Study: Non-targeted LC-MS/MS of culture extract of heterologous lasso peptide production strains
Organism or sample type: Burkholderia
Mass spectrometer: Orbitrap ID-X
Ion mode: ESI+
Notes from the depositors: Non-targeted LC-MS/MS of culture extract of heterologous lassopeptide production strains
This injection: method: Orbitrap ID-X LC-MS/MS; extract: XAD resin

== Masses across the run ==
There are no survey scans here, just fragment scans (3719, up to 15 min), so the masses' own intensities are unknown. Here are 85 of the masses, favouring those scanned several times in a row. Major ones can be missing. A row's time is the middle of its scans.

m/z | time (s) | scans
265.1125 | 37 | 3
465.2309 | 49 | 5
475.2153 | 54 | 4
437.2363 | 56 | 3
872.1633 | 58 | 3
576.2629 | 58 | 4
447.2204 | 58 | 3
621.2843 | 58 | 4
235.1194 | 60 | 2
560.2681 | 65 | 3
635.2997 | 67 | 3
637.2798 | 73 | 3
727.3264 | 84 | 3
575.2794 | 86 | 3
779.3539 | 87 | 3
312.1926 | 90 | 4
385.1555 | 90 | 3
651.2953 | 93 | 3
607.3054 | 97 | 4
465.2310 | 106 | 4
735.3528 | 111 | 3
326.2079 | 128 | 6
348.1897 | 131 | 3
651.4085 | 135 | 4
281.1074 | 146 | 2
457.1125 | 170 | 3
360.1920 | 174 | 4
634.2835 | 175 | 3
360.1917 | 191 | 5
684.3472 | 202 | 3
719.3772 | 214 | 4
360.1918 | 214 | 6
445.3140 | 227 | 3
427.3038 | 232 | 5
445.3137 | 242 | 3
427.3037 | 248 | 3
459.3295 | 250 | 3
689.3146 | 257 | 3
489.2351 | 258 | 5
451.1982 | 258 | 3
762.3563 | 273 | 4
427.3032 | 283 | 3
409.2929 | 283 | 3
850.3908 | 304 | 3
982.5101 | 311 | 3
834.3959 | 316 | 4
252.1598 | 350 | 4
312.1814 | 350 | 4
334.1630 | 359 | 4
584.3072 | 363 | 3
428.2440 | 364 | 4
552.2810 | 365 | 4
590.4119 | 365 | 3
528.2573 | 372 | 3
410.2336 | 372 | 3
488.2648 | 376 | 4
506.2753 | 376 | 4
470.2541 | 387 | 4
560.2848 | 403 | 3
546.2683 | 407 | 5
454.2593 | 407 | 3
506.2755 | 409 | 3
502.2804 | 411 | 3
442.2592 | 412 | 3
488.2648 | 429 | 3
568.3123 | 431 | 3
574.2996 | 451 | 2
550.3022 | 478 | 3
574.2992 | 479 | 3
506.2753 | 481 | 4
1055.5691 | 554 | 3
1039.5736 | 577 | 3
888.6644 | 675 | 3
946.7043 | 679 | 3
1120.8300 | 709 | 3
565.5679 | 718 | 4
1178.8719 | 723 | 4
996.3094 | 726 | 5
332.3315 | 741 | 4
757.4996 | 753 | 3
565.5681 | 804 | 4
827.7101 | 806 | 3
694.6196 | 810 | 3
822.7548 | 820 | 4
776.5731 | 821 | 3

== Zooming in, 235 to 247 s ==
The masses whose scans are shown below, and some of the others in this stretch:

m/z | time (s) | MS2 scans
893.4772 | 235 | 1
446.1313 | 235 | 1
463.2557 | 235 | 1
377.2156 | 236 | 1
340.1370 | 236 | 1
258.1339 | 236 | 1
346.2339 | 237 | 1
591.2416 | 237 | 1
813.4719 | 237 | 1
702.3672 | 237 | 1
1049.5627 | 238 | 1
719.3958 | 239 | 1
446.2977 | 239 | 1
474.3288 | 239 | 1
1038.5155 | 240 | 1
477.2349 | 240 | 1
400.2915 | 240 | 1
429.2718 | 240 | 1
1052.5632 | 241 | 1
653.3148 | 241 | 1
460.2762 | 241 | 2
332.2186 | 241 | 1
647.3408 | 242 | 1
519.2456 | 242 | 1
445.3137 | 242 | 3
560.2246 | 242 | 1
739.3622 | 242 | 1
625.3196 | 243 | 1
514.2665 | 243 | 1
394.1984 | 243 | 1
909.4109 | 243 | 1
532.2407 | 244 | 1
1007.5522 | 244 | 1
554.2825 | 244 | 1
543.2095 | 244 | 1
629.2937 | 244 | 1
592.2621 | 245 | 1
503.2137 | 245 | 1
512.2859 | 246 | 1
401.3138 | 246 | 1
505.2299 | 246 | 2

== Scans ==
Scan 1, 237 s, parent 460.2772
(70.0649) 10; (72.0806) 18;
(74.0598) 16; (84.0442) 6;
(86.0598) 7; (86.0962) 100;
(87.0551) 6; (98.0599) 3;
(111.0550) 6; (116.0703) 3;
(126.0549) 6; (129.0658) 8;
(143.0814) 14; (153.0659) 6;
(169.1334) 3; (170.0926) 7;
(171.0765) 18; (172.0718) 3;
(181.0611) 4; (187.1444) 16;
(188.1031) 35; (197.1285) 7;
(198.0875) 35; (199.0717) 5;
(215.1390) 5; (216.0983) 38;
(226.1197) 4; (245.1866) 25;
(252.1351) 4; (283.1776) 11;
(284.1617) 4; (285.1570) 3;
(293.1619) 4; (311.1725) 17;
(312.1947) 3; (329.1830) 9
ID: C20H38N5O7+; most likely C20H37N5O7 as [M+H]+. No structure assigned.
Peaks:
329.1830 = C14H25N4O5+
311.1725 = C14H23N4O4+
283.1776 = C13H23N4O3+
245.1866 = C12H25N2O3+
216.0983 = C8H14N3O4+
215.1390 = C10H19N2O3+
199.0717 = C8H11N2O4+
198.0875 = C8H12N3O3+
197.1285 = C10H17N2O2+
188.1031 = C7H14N3O3+
187.1444 = C9H19N2O2+
181.0611 = C8H9N2O3+
171.0765 = C7H11N2O3+
170.0926 = C7H12N3O2+
153.0659 = C7H9N2O2+
143.0814 = C6H11N2O2+
129.0658 = C5H9N2O2+
126.0549 = C6H8NO2+
111.0550 = C5H7N2O+
87.0551 = C3H7N2O+
86.0962 = C5H12N+
86.0598 = C4H8NO+
84.0442 = C4H6NO+
74.0598 = C3H8NO+
72.0806 = C4H10N+
70.0649 = C4H8N+

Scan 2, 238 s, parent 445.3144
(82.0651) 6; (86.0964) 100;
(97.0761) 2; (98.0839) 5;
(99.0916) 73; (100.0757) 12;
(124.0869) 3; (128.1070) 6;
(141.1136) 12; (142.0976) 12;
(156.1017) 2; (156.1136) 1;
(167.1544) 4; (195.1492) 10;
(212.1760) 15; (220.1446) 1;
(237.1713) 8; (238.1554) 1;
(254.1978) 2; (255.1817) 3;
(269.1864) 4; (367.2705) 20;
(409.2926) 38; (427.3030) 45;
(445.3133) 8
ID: C20H41N6O5+; most likely C20H40N6O5 as [M+H]+. No structure assigned. Class: Carboxylic acids and derivatives.
Peaks:
445.3133 = C20H41N6O5+ (precursor)
427.3030 = C20H39N6O4+
409.2926 = C20H37N6O3+
367.2705 = C19H35N4O3+
237.1713 = C12H21N4O+
212.1760 = C11H22N3O+
195.1492 = C11H19N2O+
142.0976 = C6H12N3O+
141.1136 = C6H13N4+
128.1070 = C7H14NO+
100.0757 = C5H10NO+
99.0916 = C5H11N2+
86.0964 = C5H12N+
82.0651 = C5H8N+

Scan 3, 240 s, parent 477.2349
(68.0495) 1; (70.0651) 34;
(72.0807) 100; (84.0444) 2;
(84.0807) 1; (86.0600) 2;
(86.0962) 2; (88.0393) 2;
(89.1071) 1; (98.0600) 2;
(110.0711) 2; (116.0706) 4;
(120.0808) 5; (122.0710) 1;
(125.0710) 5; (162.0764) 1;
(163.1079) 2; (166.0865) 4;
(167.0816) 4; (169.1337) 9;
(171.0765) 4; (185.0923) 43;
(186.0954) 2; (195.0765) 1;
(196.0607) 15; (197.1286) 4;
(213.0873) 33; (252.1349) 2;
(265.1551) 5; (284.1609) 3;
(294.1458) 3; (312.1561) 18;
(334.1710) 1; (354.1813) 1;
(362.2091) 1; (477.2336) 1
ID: C23H33N4O7+; most likely C23H32N4O7 as [M+H]+. No structure assigned. Class: Polypeptides.
Peaks:
477.2336 = C23H33N4O7+ (precursor)
312.1561 = C14H22N3O5+
265.1551 = C14H21N2O3+
213.0873 = C9H13N2O4+
197.1286 = C10H17N2O2+
196.0607 = C9H10NO4+
185.0923 = C8H13N2O3+
171.0765 = C7H11N2O3+
169.1337 = C9H17N2O+
125.0710 = C6H9N2O+
120.0808 = C8H10N+
72.0807 = C4H10N+
70.0651 = C4H8N+
Possible structures for C23H32N4O7 [M+H]+ (probability):
16% CC(C)C(NC(=O)C1CCCN1C(=O)C(N)CC(=O)O)C(=O)NC(Cc1ccccc1)C(=O)O (in silico)
84% none of these

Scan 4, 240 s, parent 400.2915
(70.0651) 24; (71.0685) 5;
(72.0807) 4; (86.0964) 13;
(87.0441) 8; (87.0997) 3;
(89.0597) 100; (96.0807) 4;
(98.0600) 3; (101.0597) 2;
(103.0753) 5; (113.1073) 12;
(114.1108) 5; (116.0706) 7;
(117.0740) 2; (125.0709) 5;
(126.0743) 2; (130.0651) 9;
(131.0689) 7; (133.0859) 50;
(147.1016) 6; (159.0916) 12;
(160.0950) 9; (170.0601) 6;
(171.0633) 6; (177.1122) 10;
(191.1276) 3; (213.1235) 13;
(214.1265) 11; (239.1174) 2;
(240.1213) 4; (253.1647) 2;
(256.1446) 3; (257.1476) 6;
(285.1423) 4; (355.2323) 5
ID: The ion is C18H42NO8+. Class: Organooxygen compounds. This scan alone may not settle the call.
Peaks:
355.2323 = C16H35O8+
177.1122 = C8H17O4+
147.1016 = C7H15O3+
103.0753 = C5H11O2+
89.0597 = C4H9O2+
87.0441 = C4H7O2+

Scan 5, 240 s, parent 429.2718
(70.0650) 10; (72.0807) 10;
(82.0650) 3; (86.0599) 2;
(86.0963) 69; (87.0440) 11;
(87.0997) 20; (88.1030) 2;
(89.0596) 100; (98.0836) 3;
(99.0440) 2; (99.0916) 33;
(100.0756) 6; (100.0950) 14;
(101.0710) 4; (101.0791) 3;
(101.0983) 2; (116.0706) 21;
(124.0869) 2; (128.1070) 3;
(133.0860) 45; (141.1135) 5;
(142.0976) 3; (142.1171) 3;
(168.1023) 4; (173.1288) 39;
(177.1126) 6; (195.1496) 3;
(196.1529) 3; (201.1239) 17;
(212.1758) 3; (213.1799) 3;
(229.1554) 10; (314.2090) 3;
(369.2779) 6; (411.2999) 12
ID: C20H37N4O6+; most likely C20H36N4O6 as [M+H]+. No structure assigned.
Peaks:
229.1554 = C11H21N2O3+
201.1239 = C9H17N2O3+
177.1126 = C8H17O4+
173.1288 = C8H17N2O2+
141.1135 = C6H13N4+
116.0706 = C5H10NO2+
100.0756 = C5H10NO+
99.0916 = C5H11N2+
89.0596 = C4H9O2+
87.0440 = C4H7O2+
86.0963 = C5H12N+
72.0807 = C4H10N+
70.0650 = C4H8N+

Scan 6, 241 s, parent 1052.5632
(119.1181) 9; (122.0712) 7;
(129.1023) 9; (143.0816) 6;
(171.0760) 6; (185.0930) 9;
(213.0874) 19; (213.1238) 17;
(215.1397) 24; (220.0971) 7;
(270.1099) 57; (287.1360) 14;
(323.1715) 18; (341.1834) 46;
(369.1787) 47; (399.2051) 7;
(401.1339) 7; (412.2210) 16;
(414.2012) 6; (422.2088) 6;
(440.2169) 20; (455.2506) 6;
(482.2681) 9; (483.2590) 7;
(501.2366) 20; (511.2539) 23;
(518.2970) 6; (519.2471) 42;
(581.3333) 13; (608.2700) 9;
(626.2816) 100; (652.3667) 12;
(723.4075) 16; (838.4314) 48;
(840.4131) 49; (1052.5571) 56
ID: Fragments with one fitting formula: 171.0760 C7H11N2O3+, 143.0816 C6H11N2O2+, 129.1023 C6H13N2O+, 122.0712 C6H8N3+, 119.1181 C5H15N2O+. Formula: undetermined. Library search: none.

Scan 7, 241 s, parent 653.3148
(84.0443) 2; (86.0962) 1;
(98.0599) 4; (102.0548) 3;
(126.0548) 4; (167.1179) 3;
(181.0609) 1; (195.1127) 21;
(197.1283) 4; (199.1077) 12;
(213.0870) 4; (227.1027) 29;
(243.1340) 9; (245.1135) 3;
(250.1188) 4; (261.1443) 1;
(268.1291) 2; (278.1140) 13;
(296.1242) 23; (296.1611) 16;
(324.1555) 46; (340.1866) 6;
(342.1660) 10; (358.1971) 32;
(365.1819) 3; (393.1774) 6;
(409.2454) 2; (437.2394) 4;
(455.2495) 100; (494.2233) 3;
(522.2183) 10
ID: C29H45N6O11+; most likely C29H44N6O11 as [M+H]+. No structure assigned.
Peaks:
522.2183 = C23H32N5O9+
358.1971 = C16H28N3O6+
342.1660 = C15H24N3O6+
340.1866 = C16H26N3O5+
324.1555 = C15H22N3O5+
296.1611 = C14H22N3O4+
296.1242 = C13H18N3O5+
278.1140 = C13H16N3O4+
250.1188 = C12H16N3O3+
243.1340 = C11H19N2O4+
227.1027 = C10H15N2O4+
199.1077 = C9H15N2O3+
195.1127 = C10H15N2O2+
126.0548 = C6H8NO2+
98.0599 = C5H8NO+

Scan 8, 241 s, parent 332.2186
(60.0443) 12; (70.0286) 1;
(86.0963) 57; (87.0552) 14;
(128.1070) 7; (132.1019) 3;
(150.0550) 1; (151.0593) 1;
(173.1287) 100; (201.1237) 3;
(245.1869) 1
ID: C15H30N3O5+; most likely C15H29N3O5 as [M+H]+. No structure assigned. Class: Carboxylic acids and derivatives.
Peaks:
173.1287 = C8H17N2O2+
128.1070 = C7H14NO+
87.0552 = C3H7N2O+
86.0963 = C5H12N+
60.0443 = C2H6NO+
Possible structures for C15H29N3O5 [M+H]+ (probability):
16% Ser-Ile-Ile, CCC(C)C(NC(=O)C(NC(=O)C(N)CO)C(C)CC)C(=O)O
10% Ser-Ile-Leu, CCC(C)C(NC(=O)C(N)CO)C(=O)NC(CC(C)C)C(=O)O
4% Ser-Leu-Leu, CC(C)CC(NC(=O)C(CC(C)C)NC(=O)C(N)CO)C(=O)O
4% Ser-Leu-Ile, CCC(C)C(NC(=O)C(CC(C)C)NC(=O)C(N)CO)C(=O)O
66% none of these

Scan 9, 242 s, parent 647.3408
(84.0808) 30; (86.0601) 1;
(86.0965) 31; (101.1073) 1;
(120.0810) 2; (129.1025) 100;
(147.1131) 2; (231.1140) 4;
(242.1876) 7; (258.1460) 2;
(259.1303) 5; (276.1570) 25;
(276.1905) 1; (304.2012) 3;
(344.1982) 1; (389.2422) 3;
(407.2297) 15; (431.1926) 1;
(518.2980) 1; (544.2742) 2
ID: Fragments with one fitting formula: 129.1025 C6H13N2O+, 86.0965 C5H12N+, 84.0808 C5H10N+. Often a marker: 86.0965 (leucine or isoleucine immonium), 84.0808 (lysine or pipecolate immonium); isomers are possible. Formula: undetermined. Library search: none.

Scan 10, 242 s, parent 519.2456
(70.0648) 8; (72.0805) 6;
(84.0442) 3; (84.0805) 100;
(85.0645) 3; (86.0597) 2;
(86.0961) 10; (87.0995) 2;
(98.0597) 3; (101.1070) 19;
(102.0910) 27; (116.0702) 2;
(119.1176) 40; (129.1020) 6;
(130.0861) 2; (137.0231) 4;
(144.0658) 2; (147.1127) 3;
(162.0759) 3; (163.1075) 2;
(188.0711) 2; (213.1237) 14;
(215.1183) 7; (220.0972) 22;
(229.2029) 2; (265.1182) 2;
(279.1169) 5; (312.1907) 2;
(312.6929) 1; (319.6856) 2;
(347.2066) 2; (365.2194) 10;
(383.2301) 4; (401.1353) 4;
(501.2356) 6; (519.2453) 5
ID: Fragments with one fitting formula: 119.1176 C5H15N2O+, 101.1070 C5H13N2+, 86.0961 C5H12N+, 84.0805 C5H10N+, 72.0805 C4H10N+, 70.0648 C4H8N+. Often a marker: 84.0805 (lysine or pipecolate immonium); isomers are possible. Tentative formulas, best first: C25H35N4O8+ 0.36. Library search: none.

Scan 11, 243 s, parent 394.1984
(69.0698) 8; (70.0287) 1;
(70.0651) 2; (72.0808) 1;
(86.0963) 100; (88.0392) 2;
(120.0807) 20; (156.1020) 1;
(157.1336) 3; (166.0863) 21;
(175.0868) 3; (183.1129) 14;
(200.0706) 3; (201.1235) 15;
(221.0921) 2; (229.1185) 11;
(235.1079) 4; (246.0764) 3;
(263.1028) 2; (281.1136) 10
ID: C19H28N3O6+; most likely C19H27N3O6 as [M+H]+. No structure assigned.
Peaks:
281.1136 = C13H17N2O5+
235.1079 = C12H15N2O3+
229.1185 = C10H17N2O4+
201.1235 = C9H17N2O3+
183.1129 = C9H15N2O2+
166.0863 = C9H12NO2+
120.0807 = C8H10N+
86.0963 = C5H12N+
69.0698 = C5H9+

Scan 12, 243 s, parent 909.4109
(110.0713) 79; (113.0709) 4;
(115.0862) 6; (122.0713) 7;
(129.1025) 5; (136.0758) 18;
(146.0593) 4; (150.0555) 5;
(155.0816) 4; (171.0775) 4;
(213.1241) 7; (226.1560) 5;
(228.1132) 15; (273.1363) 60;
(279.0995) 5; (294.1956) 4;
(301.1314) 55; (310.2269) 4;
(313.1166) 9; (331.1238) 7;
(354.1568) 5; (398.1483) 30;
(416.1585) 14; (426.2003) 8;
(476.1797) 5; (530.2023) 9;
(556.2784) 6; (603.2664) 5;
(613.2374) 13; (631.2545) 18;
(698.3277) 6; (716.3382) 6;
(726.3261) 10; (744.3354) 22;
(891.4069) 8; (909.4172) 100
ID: Fragments with one fitting formula: 136.0758 C8H10NO+, 129.1025 C6H13N2O+, 122.0713 C6H8N3+, 115.0862 C5H11N2O+, 113.0709 C5H9N2O+, 110.0713 C5H8N3+. Often a marker: 136.0758 (tyrosine immonium), 110.0713 (histidine immonium); isomers are possible. Formula: undetermined. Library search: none.

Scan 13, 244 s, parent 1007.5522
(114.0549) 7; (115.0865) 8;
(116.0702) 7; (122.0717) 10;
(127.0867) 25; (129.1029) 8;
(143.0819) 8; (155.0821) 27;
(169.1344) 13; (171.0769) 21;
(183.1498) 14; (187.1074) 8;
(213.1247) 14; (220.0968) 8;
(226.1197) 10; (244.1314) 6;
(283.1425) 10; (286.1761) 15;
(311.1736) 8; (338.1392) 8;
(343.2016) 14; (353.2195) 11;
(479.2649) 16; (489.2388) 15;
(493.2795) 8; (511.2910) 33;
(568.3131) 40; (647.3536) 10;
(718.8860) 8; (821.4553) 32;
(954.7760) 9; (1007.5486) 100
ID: Fragments with one fitting formula: 171.0769 C7H11N2O3+, 169.1344 C9H17N2O+, 155.0821 C7H11N2O2+, 143.0819 C6H11N2O2+, 129.1029 C6H13N2O+, 127.0867 C6H11N2O+, 116.0702 C5H10NO2+, 115.0865 C5H11N2O+, 114.0549 C5H8NO2+. Formula: undetermined. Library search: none.

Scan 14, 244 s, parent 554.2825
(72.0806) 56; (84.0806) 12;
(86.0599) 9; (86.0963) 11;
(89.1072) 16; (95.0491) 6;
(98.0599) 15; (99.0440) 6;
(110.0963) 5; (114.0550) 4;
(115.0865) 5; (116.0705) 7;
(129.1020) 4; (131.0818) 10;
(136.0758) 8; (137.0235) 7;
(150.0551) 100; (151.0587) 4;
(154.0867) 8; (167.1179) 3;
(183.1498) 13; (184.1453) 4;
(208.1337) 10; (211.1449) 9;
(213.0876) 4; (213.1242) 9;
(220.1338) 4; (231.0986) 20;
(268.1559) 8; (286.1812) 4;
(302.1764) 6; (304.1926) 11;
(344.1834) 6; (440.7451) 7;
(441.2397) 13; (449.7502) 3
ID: Fragments with one fitting formula: 154.0867 C8H12NO2+, 136.0758 C8H10NO+, 131.0818 C5H11N2O2+, 116.0705 C5H10NO2+, 99.0440 C5H7O2+, 98.0599 C5H8NO+, 95.0491 C6H7O+, 89.1072 C4H13N2+, 86.0963 C5H12N+, 86.0599 C4H8NO+, 84.0806 C5H10N+, 72.0806 C4H10N+. Formula: undetermined. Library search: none.

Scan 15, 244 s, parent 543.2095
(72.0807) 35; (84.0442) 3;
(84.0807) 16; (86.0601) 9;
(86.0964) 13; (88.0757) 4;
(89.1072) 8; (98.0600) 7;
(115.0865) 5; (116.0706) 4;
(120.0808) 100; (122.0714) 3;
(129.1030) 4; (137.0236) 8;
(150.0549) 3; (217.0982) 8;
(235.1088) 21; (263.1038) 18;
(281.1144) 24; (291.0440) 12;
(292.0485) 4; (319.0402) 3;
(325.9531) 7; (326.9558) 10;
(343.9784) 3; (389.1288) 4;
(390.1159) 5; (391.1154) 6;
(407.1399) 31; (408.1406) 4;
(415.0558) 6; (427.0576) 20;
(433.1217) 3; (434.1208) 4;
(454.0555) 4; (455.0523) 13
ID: C26H31N4O9+; most likely C26H30N4O9 as [M+H]+. No structure assigned.
Peaks:
391.1154 = C18H19N2O8+
281.1144 = C13H17N2O5+
263.1038 = C13H15N2O4+
235.1088 = C12H15N2O3+
217.0982 = C12H13N2O2+
137.0236 = C7H5O3+
120.0808 = C8H10N+
116.0706 = C5H10NO2+
115.0865 = C5H11N2O+
98.0600 = C5H8NO+
89.1072 = C4H13N2+
86.0964 = C5H12N+
86.0601 = C4H8NO+
84.0807 = C5H10N+
72.0807 = C4H10N+

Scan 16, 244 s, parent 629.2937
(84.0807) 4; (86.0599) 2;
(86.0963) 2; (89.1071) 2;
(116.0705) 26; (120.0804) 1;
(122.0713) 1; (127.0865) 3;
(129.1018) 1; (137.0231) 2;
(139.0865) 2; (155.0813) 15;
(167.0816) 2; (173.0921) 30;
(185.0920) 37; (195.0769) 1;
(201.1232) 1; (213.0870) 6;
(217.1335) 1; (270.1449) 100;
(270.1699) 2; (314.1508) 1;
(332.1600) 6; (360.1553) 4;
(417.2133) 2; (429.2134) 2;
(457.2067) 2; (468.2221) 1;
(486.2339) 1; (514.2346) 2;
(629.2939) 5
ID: Tentative composition C30H41N6O9+. Another ion of the same compound would help confirm this.
Peaks:
629.2939 = C30H41N6O9+ (precursor)
332.1600 = C17H22N3O4+
270.1449 = C12H20N3O4+
213.0870 = C9H13N2O4+
185.0920 = C8H13N2O3+
173.0921 = C7H13N2O3+
155.0813 = C7H11N2O2+
116.0705 = C5H10NO2+

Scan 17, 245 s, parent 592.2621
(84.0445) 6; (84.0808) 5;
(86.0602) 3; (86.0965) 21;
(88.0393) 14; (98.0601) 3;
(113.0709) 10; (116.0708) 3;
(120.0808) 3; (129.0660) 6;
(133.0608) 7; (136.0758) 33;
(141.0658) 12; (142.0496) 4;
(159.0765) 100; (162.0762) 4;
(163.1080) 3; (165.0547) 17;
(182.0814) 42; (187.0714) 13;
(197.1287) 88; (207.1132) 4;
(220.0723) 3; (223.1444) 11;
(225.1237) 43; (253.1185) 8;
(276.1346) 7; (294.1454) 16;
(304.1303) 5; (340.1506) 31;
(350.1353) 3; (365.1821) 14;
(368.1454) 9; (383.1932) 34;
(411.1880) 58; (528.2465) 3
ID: C27H38N5O10+; most likely C27H37N5O10 as [M+H]+. No structure assigned. Class: Polypeptides.
Peaks:
411.1880 = C18H27N4O7+
383.1932 = C17H27N4O6+
368.1454 = C16H22N3O7+
340.1506 = C15H22N3O6+
304.1303 = C15H18N3O4+
294.1454 = C14H20N3O4+
276.1346 = C14H18N3O3+
253.1185 = C12H17N2O4+
225.1237 = C11H17N2O3+
223.1444 = C12H19N2O2+
197.1287 = C10H17N2O2+
187.0714 = C7H11N2O4+
182.0814 = C9H12NO3+
165.0547 = C9H9O3+
159.0765 = C6H11N2O3+
141.0658 = C6H9N2O2+
136.0758 = C8H10NO+
133.0608 = C4H9N2O3+
129.0660 = C5H9N2O2+
113.0709 = C5H9N2O+
88.0393 = C3H6NO2+
86.0965 = C5H12N+
84.0808 = C5H10N+
84.0445 = C4H6NO+

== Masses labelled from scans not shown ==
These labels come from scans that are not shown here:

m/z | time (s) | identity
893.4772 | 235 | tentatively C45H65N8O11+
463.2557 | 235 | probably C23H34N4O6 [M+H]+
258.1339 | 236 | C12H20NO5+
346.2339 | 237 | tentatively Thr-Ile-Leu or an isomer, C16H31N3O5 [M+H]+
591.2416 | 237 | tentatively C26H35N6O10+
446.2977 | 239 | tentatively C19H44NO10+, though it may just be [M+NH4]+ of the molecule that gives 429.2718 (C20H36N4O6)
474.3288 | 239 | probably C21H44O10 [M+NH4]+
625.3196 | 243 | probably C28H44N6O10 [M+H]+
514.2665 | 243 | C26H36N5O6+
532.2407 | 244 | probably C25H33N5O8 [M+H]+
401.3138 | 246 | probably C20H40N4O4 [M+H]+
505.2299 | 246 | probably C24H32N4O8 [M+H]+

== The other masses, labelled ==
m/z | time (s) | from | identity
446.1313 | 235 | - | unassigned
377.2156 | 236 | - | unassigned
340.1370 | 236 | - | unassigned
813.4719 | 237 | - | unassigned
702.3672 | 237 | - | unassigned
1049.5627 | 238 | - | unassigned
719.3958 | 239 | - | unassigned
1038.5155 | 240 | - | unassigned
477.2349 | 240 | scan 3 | probably C23H32N4O7 [M+H]+
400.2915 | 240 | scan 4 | probably C18H42NO8+
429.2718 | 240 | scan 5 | probably C20H36N4O6 [M+H]+
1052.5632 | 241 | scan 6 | unassigned
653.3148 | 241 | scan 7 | probably C29H44N6O11 [M+H]+
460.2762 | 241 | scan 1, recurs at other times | probably C20H37N5O7 [M+H]+ (perhaps background, or a peak's tail)
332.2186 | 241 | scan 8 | probably C15H29N3O5 [M+H]+
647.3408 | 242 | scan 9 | unassigned
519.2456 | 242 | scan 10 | unassigned
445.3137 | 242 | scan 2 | probably C20H40N6O5 [M+H]+
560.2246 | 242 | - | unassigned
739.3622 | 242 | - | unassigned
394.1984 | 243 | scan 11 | probably C19H27N3O6 [M+H]+
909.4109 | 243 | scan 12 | unassigned
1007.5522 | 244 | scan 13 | unassigned
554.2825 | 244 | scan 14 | unassigned
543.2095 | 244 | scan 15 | probably C26H30N4O9 [M+H]+
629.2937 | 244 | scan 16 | tentatively C30H41N6O9+
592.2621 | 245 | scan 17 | probably C27H37N5O10 [M+H]+
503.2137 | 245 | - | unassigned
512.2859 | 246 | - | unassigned